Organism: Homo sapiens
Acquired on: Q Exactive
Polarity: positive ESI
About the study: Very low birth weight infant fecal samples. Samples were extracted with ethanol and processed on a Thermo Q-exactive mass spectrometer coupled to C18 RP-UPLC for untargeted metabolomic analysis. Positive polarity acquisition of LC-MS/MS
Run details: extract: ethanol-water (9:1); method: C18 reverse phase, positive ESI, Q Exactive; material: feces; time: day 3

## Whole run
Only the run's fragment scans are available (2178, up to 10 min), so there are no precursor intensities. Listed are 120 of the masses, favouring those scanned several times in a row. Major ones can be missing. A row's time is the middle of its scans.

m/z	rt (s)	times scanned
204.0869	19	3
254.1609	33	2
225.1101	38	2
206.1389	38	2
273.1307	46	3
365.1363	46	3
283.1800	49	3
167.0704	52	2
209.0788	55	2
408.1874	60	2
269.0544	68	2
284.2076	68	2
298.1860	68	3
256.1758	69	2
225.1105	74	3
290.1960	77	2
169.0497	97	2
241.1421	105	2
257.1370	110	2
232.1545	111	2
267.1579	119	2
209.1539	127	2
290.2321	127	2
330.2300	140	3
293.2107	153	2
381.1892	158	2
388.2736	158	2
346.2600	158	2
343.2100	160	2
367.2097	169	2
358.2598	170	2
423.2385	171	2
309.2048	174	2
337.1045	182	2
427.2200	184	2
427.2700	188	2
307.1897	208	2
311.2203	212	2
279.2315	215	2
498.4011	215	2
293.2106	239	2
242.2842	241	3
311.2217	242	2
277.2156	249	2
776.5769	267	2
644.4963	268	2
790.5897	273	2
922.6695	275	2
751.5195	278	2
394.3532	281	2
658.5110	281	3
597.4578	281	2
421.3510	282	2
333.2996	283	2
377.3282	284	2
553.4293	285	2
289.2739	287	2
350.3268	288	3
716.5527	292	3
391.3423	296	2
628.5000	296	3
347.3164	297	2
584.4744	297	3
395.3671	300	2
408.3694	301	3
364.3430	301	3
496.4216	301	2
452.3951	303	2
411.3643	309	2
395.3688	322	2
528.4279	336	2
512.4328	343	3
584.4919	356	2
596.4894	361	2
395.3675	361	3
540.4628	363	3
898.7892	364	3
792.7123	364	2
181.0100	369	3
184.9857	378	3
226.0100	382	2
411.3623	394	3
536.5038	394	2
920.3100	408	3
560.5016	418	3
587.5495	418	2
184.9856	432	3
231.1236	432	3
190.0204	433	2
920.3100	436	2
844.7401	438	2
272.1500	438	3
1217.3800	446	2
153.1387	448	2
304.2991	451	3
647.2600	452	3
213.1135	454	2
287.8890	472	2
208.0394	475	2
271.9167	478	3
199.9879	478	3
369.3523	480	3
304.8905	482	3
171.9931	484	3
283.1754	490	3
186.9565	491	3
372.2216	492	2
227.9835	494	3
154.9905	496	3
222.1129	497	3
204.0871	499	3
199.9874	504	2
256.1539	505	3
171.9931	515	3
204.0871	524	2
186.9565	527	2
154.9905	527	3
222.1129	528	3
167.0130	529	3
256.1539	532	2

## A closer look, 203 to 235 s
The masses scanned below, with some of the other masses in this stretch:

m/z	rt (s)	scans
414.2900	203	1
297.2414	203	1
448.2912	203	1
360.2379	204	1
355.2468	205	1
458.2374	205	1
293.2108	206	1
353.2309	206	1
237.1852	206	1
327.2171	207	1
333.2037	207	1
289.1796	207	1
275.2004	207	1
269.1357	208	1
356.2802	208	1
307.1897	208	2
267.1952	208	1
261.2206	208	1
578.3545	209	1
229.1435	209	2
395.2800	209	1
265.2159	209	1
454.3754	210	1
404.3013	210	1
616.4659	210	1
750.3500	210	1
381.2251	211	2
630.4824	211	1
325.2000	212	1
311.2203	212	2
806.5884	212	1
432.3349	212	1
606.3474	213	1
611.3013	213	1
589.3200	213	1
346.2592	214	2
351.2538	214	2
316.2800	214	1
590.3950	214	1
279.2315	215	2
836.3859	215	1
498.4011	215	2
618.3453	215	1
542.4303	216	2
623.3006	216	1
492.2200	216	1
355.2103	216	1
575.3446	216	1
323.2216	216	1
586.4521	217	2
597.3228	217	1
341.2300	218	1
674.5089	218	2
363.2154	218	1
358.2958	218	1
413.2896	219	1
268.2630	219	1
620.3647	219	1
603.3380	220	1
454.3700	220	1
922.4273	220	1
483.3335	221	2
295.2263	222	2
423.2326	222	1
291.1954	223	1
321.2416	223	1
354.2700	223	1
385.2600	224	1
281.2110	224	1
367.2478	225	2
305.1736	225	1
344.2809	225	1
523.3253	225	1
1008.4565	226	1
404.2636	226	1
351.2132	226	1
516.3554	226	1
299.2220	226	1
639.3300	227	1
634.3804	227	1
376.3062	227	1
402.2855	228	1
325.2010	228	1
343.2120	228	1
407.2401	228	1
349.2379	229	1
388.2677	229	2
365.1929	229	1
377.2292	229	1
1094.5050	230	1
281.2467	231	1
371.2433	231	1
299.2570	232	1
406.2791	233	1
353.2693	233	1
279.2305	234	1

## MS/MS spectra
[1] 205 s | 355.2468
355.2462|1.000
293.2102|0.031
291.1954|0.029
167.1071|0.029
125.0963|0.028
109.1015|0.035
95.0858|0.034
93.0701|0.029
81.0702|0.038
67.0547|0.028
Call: Ion formula probably C20H35O5+.
Annotated peaks: 355.2462 C20H35O5+ precursor | 293.2102 C18H29O3+ | 291.1954 C18H27O3+ | 167.1071 C10H15O2+ | 125.0963 C8H13O+ | 109.1015 C8H13+ | 95.0858 C7H11+ | 93.0701 C7H9+ | 81.0702 C6H9+ | 67.0547 C5H7+

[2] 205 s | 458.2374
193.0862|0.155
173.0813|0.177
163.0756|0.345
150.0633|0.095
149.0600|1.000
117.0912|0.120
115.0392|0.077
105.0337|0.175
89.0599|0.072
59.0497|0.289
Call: C22H36NO9+; most likely C22H32O9 as [M+NH4]+. No structure assigned.
Annotated peaks: 193.0862 C11H13O3+ | 173.0813 C8H13O4+ | 163.0756 C10H11O2+ | 149.0600 C9H9O2+ | 117.0912 C6H13O2+ | 115.0392 C5H7O3+ | 105.0337 C7H5O+ | 89.0599 C4H9O2+ | 59.0497 C3H7O+

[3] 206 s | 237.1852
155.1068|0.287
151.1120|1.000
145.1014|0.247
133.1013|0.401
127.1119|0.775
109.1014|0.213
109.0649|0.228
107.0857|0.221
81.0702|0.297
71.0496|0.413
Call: The ion is C15H25O2+.
Annotated peaks: 155.1068 C9H15O2+ | 151.1120 C10H15O+ | 133.1013 C10H13+ | 127.1119 C8H15O+ | 109.1014 C8H13+ | 109.0649 C7H9O+ | 107.0857 C8H11+ | 81.0702 C6H9+ | 71.0496 C4H7O+

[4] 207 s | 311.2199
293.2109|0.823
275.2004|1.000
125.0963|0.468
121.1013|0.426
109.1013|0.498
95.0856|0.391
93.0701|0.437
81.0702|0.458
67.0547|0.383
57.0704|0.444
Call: The ion is C18H31O4+. Class: Fatty Acyls.
Annotated peaks: 293.2109 C18H29O3+ | 275.2004 C18H27O2+ | 125.0963 C8H13O+ | 121.1013 C9H13+ | 109.1013 C8H13+ | 95.0856 C7H11+ | 93.0701 C7H9+ | 81.0702 C6H9+ | 67.0547 C5H7+ | 57.0704 C4H9+

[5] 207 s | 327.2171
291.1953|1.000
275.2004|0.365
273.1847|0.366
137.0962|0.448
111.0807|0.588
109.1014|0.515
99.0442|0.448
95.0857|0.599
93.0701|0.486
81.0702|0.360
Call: The ion is C18H31O5+.
Annotated peaks: 291.1953 C18H27O3+ | 273.1847 C18H25O2+ | 137.0962 C9H13O+ | 111.0807 C7H11O+ | 109.1014 C8H13+ | 99.0442 C5H7O2+ | 95.0857 C7H11+ | 93.0701 C7H9+ | 81.0702 C6H9+

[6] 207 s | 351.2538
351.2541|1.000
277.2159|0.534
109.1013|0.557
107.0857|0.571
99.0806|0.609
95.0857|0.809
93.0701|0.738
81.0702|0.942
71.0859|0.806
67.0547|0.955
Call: The ion is C21H35O4+.
Annotated peaks: 351.2541 C21H35O4+ precursor | 277.2159 C18H29O2+ | 109.1013 C8H13+ | 107.0857 C8H11+ | 99.0806 C6H11O+ | 95.0857 C7H11+ | 93.0701 C7H9+ | 81.0702 C6H9+ | 71.0859 C5H11+ | 67.0547 C5H7+

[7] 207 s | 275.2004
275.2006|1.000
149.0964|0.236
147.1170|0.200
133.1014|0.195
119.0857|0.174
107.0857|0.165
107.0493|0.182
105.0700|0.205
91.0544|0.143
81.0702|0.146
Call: The ion is C18H27O2+. Class: Fatty Acyls. May be an in-source fragment.
Annotated peaks: 275.2006 C18H27O2+ precursor | 149.0964 C10H13O+ | 147.1170 C11H15+ | 133.1014 C10H13+ | 119.0857 C9H11+ | 107.0857 C8H11+ | 107.0493 C7H7O+ | 105.0700 C8H9+ | 91.0544 C7H7+ | 81.0702 C6H9+

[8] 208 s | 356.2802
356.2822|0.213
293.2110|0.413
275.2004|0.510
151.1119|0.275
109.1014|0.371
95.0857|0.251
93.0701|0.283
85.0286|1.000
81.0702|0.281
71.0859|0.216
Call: Level 3: CAR 13:1 | C20H37NO4 | [M+H]+.
Annotated peaks: 356.2822 C20H38NO4+ precursor | 293.2110 C18H29O3+ | 275.2004 C18H27O2+ | 151.1119 C10H15O+ | 109.1014 C8H13+ | 95.0857 C7H11+ | 93.0701 C7H9+ | 85.0286 C4H5O2+ | 81.0702 C6H9+ | 71.0859 C5H11+

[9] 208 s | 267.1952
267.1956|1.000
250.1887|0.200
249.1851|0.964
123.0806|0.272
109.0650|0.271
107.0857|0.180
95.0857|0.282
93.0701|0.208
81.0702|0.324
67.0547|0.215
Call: C16H27O3+; most likely C16H26O3 as [M+H]+. No structure assigned.
Annotated peaks: 267.1956 C16H27O3+ precursor | 249.1851 C16H25O2+ | 123.0806 C8H11O+ | 109.0650 C7H9O+ | 107.0857 C8H11+ | 95.0857 C7H11+ | 93.0701 C7H9+ | 81.0702 C6H9+ | 67.0547 C5H7+

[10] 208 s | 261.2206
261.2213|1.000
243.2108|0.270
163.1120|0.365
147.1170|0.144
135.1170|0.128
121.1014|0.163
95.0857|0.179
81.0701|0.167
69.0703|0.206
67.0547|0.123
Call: The ion is C18H29O+. Class: Fatty Acyls.
Annotated peaks: 261.2213 C18H29O+ precursor | 243.2108 C18H27+ | 163.1120 C11H15O+ | 147.1170 C11H15+ | 135.1170 C10H15+ | 121.1014 C9H13+ | 95.0857 C7H11+ | 81.0701 C6H9+ | 69.0703 C5H9+ | 67.0547 C5H7+

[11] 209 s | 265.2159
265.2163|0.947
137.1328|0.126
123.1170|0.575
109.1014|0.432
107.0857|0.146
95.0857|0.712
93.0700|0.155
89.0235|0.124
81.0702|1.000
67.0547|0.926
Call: The ion is C17H29O2+.
Annotated peaks: 265.2163 C17H29O2+ precursor | 137.1328 C10H17+ | 123.1170 C9H15+ | 109.1014 C8H13+ | 107.0857 C8H11+ | 95.0857 C7H11+ | 93.0700 C7H9+ | 81.0702 C6H9+ | 67.0547 C5H7+

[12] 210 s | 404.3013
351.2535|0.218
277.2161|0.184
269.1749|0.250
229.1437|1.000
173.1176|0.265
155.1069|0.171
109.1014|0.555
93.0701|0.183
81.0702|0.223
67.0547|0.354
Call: C21H42NO6+; most likely C21H38O6 as [M+NH4]+. No structure assigned.
Annotated peaks: 351.2535 C21H35O4+ | 277.2161 C18H29O2+ | 229.1437 C12H21O4+ | 173.1176 C9H17O3+ | 155.1069 C9H15O2+ | 109.1014 C8H13+ | 93.0701 C7H9+ | 81.0702 C6H9+ | 67.0547 C5H7+

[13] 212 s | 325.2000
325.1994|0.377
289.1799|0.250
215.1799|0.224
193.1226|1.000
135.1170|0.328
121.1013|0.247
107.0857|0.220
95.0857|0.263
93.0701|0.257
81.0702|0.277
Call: The ion is C18H29O5+.
Annotated peaks: 325.1994 C18H29O5+ precursor | 289.1799 C18H25O3+ | 215.1799 C16H23+ | 193.1226 C12H17O2+ | 135.1170 C10H15+ | 121.1013 C9H13+ | 107.0857 C8H11+ | 95.0857 C7H11+ | 93.0701 C7H9+ | 81.0702 C6H9+

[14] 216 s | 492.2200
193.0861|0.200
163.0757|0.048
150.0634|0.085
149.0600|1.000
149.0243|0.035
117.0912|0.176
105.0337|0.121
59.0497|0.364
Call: C25H34NO9+; most likely C25H30O9 as [M+NH4]+. No structure assigned. Class: Benzene and substituted derivatives.
Annotated peaks: 193.0861 C11H13O3+ | 163.0757 C10H11O2+ | 149.0600 C9H9O2+ | 117.0912 C6H13O2+ | 105.0337 C7H5O+ | 59.0497 C3H7O+

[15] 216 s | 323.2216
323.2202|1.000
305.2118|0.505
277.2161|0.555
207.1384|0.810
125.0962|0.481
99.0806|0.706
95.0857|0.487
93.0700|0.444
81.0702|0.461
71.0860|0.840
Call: The ion is C19H31O4+.
Annotated peaks: 323.2202 C19H31O4+ precursor | 305.2118 C19H29O3+ | 277.2161 C18H29O2+ | 207.1384 C13H19O2+ | 125.0962 C8H13O+ | 99.0806 C6H11O+ | 95.0857 C7H11+ | 93.0700 C7H9+ | 81.0702 C6H9+ | 71.0860 C5H11+

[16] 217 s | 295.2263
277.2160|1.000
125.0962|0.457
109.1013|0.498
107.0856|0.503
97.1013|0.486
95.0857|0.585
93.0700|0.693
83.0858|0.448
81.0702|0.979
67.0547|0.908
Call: The ion is C18H31O3+.
Annotated peaks: 277.2160 C18H29O2+ | 125.0962 C8H13O+ | 109.1013 C8H13+ | 107.0856 C8H11+ | 97.1013 C7H13+ | 95.0857 C7H11+ | 93.0700 C7H9+ | 83.0858 C6H11+ | 81.0702 C6H9+ | 67.0547 C5H7+

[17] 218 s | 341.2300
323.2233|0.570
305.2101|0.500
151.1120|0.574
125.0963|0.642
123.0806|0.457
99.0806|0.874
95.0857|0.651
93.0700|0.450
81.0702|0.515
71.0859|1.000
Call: C19H33O5+; most likely C19H32O5 as [M+H]+. No structure assigned.
Annotated peaks: 323.2233 C19H31O4+ | 305.2101 C19H29O3+ | 151.1120 C10H15O+ | 125.0963 C8H13O+ | 123.0806 C8H11O+ | 99.0806 C6H11O+ | 95.0857 C7H11+ | 93.0700 C7H9+ | 81.0702 C6H9+ | 71.0859 C5H11+

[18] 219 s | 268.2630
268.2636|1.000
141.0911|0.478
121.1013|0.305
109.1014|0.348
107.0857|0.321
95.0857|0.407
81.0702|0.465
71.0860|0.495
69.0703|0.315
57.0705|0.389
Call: The ion is C17H34NO+.
Annotated peaks: 268.2636 C17H34NO+ precursor | 121.1013 C9H13+ | 109.1014 C8H13+ | 107.0857 C8H11+ | 95.0857 C7H11+ | 81.0702 C6H9+ | 71.0860 C5H11+ | 69.0703 C5H9+ | 57.0705 C4H9+

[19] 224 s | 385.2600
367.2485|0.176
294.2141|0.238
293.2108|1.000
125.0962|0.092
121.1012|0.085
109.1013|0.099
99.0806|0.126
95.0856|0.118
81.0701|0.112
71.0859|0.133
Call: Tentatively the lipid MG 18:3;O2 (C21H36O6, [M+H]+).
Annotated peaks: 367.2485 C21H35O5+ | 293.2108 C18H29O3+ | 125.0962 C8H13O+ | 121.1012 C9H13+ | 109.1013 C8H13+ | 99.0806 C6H11O+ | 95.0856 C7H11+ | 81.0701 C6H9+ | 71.0859 C5H11+

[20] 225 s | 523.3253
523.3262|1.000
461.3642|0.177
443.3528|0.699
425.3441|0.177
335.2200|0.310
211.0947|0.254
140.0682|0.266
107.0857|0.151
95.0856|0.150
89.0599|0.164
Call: By mass alone: 107.0857 C8H11+, 95.0856 C7H11+, 89.0599 C4H9O2+. Possible markers: 89.0599 (polyethylene glycol unit). Formula: undetermined. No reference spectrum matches.

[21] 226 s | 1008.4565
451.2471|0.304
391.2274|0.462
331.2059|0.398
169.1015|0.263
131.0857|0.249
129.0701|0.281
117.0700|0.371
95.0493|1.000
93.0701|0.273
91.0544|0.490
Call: By mass alone: 169.1015 C13H13+, 131.0857 C10H11+, 129.0701 C10H9+, 117.0700 C9H9+, 93.0701 C7H9+, 91.0544 C7H7+. Possible markers: 91.0544 (benzyl or tropylium). Formula: undetermined. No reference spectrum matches.

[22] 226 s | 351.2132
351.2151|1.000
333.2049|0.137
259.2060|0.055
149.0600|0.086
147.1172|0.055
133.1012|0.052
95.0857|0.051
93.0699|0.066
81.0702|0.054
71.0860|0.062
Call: Ion formula probably C18H32NaO5+. Another ion of the same compound would help confirm this.
Annotated peaks: 351.2151 C18H32NaO5+ precursor | 333.2049 C18H30NaO4+ | 259.2060 C18H27O+ | 149.0600 C9H9O2+ | 147.1172 C11H15+ | 133.1012 C10H13+ | 95.0857 C7H11+ | 93.0699 C7H9+ | 81.0702 C6H9+ | 71.0860 C5H11+

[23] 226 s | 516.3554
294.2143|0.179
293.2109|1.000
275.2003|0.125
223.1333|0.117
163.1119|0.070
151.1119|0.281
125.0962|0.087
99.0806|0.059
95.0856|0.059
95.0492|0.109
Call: Ion formula probably C27H50NO8+.
Annotated peaks: 293.2109 C18H29O3+ | 275.2003 C18H27O2+ | 223.1333 C13H19O3+ | 163.1119 C11H15O+ | 151.1119 C10H15O+ | 125.0962 C8H13O+ | 99.0806 C6H11O+ | 95.0856 C7H11+ | 95.0492 C6H7O+

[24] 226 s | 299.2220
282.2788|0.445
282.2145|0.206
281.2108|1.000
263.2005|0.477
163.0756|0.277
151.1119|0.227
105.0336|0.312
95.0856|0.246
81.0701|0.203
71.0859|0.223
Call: C17H31O4+; most likely C17H30O4 as [M+H]+. No structure assigned.
Annotated peaks: 281.2108 C17H29O3+ | 263.2005 C17H27O2+ | 163.0756 C10H11O2+ | 151.1119 C10H15O+ | 105.0336 C7H5O+ | 95.0856 C7H11+ | 81.0701 C6H9+ | 71.0859 C5H11+

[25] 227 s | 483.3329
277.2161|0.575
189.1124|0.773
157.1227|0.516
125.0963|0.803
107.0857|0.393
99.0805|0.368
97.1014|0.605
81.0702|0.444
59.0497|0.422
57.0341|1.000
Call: Ion formula probably C27H47O7+. This scan alone may not settle the call.
Annotated peaks: 277.2161 C18H29O2+ | 189.1124 C9H17O4+ | 157.1227 C9H17O2+ | 125.0963 C8H13O+ | 107.0857 C8H11+ | 99.0805 C6H11O+ | 97.1014 C7H13+ | 81.0702 C6H9+ | 59.0497 C3H7O+ | 57.0341 C3H5O+

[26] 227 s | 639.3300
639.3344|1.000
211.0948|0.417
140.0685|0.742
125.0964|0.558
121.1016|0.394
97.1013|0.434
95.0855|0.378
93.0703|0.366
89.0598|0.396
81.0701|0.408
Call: By mass alone: 121.1016 C9H13+, 97.1013 C7H13+, 95.0855 C7H11+, 93.0703 C7H9+, 89.0598 C4H9O2+, 81.0701 C6H9+. Possible markers: 89.0598 (polyethylene glycol unit). Formula: undetermined. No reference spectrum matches.

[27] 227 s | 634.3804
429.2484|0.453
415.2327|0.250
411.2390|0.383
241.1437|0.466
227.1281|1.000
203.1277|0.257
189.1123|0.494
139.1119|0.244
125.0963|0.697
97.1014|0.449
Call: Ion formula probably C31H56NO12+.
Annotated peaks: 429.2484 C22H37O8+ | 415.2327 C21H35O8+ | 411.2390 C22H35O7+ | 241.1437 C13H21O4+ | 227.1281 C12H19O4+ | 203.1277 C10H19O4+ | 189.1123 C9H17O4+ | 139.1119 C9H15O+ | 125.0963 C8H13O+ | 97.1014 C7H13+

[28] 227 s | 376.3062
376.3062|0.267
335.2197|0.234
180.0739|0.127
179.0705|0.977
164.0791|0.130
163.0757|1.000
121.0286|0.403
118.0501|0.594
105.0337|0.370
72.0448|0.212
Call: C20H42NO5+; most likely C20H41NO5 as [M+H]+. No structure assigned.
Annotated peaks: 376.3062 C20H42NO5+ precursor | 163.0757 C10H11O2+ | 121.0286 C7H5O2+ | 118.0501 C4H8NO3+ | 105.0337 C7H5O+ | 72.0448 C3H6NO+

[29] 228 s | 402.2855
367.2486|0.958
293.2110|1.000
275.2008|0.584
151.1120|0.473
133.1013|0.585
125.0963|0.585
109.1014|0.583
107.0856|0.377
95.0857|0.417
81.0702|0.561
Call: Appears at about the same time as scan 19, and the two masses fit one molecule, C21H36O6, as [M+H]+ there and [M+NH4]+ here. Tentatively the lipid MG 18:3;O2 (C21H36O6, [M+NH4]+).
Annotated peaks: 367.2486 C21H35O5+ | 293.2110 C18H29O3+ | 275.2008 C18H27O2+ | 151.1120 C10H15O+ | 133.1013 C10H13+ | 125.0963 C8H13O+ | 109.1014 C8H13+ | 107.0856 C8H11+ | 95.0857 C7H11+ | 81.0702 C6H9+

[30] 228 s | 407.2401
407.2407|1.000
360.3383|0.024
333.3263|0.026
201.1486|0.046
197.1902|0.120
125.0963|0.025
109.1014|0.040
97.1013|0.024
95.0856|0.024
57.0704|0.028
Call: Elutes with scan 19, and the two masses fit one molecule, C21H36O6, as [M+H]+ there and [M+Na]+ here. That would make the ion C21H36NaO6+.
Annotated peaks: 407.2407 C21H36NaO6+ precursor | 201.1486 C11H21O3+ | 197.1902 C13H25O+ | 125.0963 C8H13O+ | 109.1014 C8H13+ | 97.1013 C7H13+ | 95.0856 C7H11+ | 57.0704 C4H9+

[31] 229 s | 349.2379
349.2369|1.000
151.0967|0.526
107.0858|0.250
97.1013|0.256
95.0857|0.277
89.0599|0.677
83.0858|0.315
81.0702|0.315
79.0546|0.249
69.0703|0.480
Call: C21H33O4+; most likely C21H32O4 as [M+H]+. No structure assigned.
Annotated peaks: 349.2369 C21H33O4+ precursor | 151.0967 C6H15O4+ | 107.0858 C8H11+ | 97.1013 C7H13+ | 95.0857 C7H11+ | 83.0858 C6H11+ | 81.0702 C6H9+ | 79.0546 C6H7+ | 69.0703 C5H9+

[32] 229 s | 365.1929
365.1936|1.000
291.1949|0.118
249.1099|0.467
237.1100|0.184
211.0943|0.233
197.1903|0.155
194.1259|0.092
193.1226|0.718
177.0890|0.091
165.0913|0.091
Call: C18H30NaO6+; most likely C18H30O6 as [M+Na]+. No structure assigned. Another ion of the same compound would help confirm this.
Annotated peaks: 365.1936 C18H30NaO6+ precursor | 249.1099 C12H18NaO4+ | 237.1100 C11H18NaO4+ | 211.0943 C9H16NaO4+ | 197.1903 C13H25O+ | 193.1226 C12H17O2+ | 177.0890 C9H14NaO2+ | 165.0913 C10H13O2+

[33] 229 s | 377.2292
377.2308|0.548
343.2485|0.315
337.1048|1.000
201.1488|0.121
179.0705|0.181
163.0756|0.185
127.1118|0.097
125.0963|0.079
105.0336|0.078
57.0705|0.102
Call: Ion formula probably C20H34NaO5+. This scan alone may not settle the call. Much of the strong signal is not assigned to this ion.

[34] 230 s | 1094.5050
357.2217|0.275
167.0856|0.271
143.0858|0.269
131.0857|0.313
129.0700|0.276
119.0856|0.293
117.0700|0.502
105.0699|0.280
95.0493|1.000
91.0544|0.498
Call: By mass alone: 143.0858 C11H11+, 131.0857 C10H11+, 129.0700 C10H9+, 119.0856 C9H11+, 117.0700 C9H9+, 105.0699 C8H9+, 91.0544 C7H7+. Possible markers: 91.0544 (benzyl or tropylium). Formula: undetermined. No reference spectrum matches.

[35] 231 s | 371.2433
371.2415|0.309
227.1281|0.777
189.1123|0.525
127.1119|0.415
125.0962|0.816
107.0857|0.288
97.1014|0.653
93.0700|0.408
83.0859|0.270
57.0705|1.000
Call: Ion formula probably C20H35O6+.
Annotated peaks: 371.2415 C20H35O6+ precursor | 227.1281 C12H19O4+ | 189.1123 C9H17O4+ | 127.1119 C8H15O+ | 125.0962 C8H13O+ | 107.0857 C8H11+ | 97.1014 C7H13+ | 93.0700 C7H9+ | 83.0859 C6H11+ | 57.0705 C4H9+

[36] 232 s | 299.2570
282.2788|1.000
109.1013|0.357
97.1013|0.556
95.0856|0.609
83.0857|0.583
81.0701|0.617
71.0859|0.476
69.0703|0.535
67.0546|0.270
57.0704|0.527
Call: C18H35O3+; most likely C18H34O3 as [M+H]+. No structure assigned. Class: Fatty Acyls.
Annotated peaks: 109.1013 C8H13+ | 97.1013 C7H13+ | 95.0856 C7H11+ | 83.0857 C6H11+ | 81.0701 C6H9+ | 71.0859 C5H11+ | 69.0703 C5H9+ | 67.0546 C5H7+ | 57.0704 C4H9+
Possible structures for C18H34O3 [M+H]+ (probability): 9-Oxooctadecanoic acid, CCCCCCCCCC(=O)CCCCCCCC(=O)O, p=46% | 10-Oxooctadecanoic acid, CCCCCCCCC(=O)CCCCCCCCC(=O)O, p=5% | FA 18:1+1O, CCCCCCCCC1OC1CCCCCCCC(=O)O, p=4% | other, p=45%

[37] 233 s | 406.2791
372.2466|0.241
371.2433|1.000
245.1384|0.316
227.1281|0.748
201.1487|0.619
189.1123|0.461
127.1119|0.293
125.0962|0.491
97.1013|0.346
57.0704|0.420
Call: Ion formula probably C20H40NO7+.
Annotated peaks: 371.2433 C20H35O6+ | 245.1384 C12H21O5+ | 201.1487 C11H21O3+ | 189.1123 C9H17O4+ | 127.1119 C8H15O+ | 125.0962 C8H13O+ | 97.1013 C7H13+ | 57.0704 C4H9+

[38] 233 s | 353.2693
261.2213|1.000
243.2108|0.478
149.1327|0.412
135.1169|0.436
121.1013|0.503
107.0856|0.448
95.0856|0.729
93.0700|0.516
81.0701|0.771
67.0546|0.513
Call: Tentatively the lipid MG 18:3 (C21H36O4, [M+H]+).
Annotated peaks: 261.2213 C18H29O+ | 243.2108 C18H27+ | 149.1327 C11H17+ | 135.1169 C10H15+ | 121.1013 C9H13+ | 107.0856 C8H11+ | 95.0856 C7H11+ | 93.0700 C7H9+ | 81.0701 C6H9+ | 67.0546 C5H7+

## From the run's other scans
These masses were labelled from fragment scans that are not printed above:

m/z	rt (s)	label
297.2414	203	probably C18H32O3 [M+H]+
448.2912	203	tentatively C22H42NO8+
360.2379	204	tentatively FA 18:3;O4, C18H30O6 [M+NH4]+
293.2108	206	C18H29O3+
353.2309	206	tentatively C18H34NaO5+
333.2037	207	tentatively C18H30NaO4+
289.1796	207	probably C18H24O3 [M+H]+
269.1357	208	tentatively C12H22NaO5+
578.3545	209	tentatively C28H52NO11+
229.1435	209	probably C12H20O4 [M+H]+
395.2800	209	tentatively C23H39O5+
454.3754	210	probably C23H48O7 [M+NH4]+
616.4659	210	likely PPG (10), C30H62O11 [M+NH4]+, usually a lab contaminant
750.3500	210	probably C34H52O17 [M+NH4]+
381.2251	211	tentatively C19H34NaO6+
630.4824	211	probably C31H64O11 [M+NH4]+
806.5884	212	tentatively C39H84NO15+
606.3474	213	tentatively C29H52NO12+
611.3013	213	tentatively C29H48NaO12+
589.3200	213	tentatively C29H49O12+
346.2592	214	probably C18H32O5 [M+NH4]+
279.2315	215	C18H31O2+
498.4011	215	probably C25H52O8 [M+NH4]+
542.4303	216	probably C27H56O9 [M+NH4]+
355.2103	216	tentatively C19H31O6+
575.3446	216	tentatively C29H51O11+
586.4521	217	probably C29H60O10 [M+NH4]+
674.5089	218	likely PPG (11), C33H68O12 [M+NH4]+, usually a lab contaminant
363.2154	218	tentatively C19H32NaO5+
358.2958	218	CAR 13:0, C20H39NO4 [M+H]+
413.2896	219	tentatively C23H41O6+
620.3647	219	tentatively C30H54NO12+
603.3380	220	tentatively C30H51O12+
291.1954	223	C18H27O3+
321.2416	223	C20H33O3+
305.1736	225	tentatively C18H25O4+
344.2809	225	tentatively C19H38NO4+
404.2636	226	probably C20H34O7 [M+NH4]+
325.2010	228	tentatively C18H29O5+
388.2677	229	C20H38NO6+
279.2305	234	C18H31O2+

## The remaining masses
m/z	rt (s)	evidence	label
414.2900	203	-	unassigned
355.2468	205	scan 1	tentatively C20H35O5+
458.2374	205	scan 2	probably C22H32O9 [M+NH4]+
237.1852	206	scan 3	C15H25O2+
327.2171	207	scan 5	C18H31O5+
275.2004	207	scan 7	C18H27O2+
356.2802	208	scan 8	CAR 13:1, C20H37NO4 [M+H]+
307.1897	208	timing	probably [M+H-2H2O]+ of the molecule that gives 360.2379 (tentatively FA 18:3;O4)
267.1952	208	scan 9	probably C16H26O3 [M+H]+
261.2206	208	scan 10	C18H29O+
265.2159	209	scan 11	C17H29O2+
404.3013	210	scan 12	probably C21H38O6 [M+NH4]+
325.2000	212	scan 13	C18H29O5+
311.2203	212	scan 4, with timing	probably [M+H-H2O]+ of the molecule that gives 346.2592 (C18H32O5)
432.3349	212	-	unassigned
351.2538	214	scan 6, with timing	probably [M+H-2H2O]+ of the molecule that gives 404.3013 (C21H38O6)
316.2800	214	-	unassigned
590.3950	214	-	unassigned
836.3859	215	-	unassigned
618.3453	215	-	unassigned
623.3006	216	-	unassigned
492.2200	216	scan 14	probably C25H30O9 [M+NH4]+
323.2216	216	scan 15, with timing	probably [M+H-H2O]+ of the molecule that gives 341.2300 (C19H32O5)
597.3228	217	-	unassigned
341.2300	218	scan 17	probably C19H32O5 [M+H]+
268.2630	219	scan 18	C17H34NO+
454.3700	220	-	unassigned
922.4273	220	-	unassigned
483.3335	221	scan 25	tentatively C27H47O7+
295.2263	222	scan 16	C18H31O3+
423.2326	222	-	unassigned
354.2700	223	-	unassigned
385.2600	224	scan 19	tentatively MG 18:3;O2, C21H36O6 [M+H]+
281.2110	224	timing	probably [M+H-H2O]+ of the molecule that gives 299.2220 (C17H30O4)
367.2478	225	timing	probably [M+H-H2O]+ of the molecule that gives 385.2600 (tentatively MG 18:3;O2)
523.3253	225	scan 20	unassigned
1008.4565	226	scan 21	unassigned
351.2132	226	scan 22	tentatively C18H32NaO5+
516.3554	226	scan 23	tentatively C27H50NO8+
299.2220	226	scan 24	probably C17H30O4 [M+H]+
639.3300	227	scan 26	unassigned
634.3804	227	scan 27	tentatively C31H56NO12+
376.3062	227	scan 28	probably C20H41NO5 [M+H]+
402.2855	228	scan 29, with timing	probably [M+NH4]+ of the molecule that gives 385.2600 (tentatively MG 18:3;O2)
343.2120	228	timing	probably [M+H]+ of the molecule that gives 365.1929 (C18H30O6)
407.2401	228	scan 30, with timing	probably [M+Na]+ of the molecule that gives 385.2600 (tentatively MG 18:3;O2)
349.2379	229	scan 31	probably C21H32O4 [M+H]+
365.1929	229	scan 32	probably C18H30O6 [M+Na]+
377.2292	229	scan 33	tentatively C20H34NaO5+ (the spectrum may be mixed)
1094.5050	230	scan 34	unassigned
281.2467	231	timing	probably [M+H-H2O]+ of the molecule that gives 299.2570 (C18H34O3)
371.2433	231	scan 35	tentatively C20H35O6+
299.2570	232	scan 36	probably C18H34O3 [M+H]+
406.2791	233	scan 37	tentatively C20H40NO7+
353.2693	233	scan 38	tentatively MG 18:3, C21H36O4 [M+H]+

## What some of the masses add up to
- At 204 s, 2 masses probably come from one molecule, tentatively FA 18:3;O4 (C18H30O6): 360.2379 [M+NH4]+ and 307.1897 [M+H-2H2O]+.
- At 210 s, 2 masses probably come from one molecule, C21H38O6: 404.3013 [M+NH4]+ and 351.2538 [M+H-2H2O]+.
- At 214 s, 2 masses probably come from one molecule, C18H32O5: 346.2592 [M+NH4]+ and 311.2203 [M+H-H2O]+.
- At 218 s, 2 masses probably come from one molecule, C19H32O5: 341.2300 [M+H]+ and 323.2216 [M+H-H2O]+.
- At 224 s, 4 masses probably come from one molecule, tentatively MG 18:3;O2 (C21H36O6): 385.2600 [M+H]+, 407.2401 [M+Na]+, 402.2855 [M+NH4]+ and 367.2478 [M+H-H2O]+.
- At 226 s, 2 masses probably come from one molecule, C17H30O4: 299.2220 [M+H]+ and 281.2110 [M+H-H2O]+.
- At 229 s, 2 masses probably come from one molecule, C18H30O6: 365.1929 [M+Na]+ and 343.2120 [M+H]+.
- At 232 s, 2 masses probably come from one molecule, C18H34O3: 299.2570 [M+H]+ and 281.2467 [M+H-H2O]+.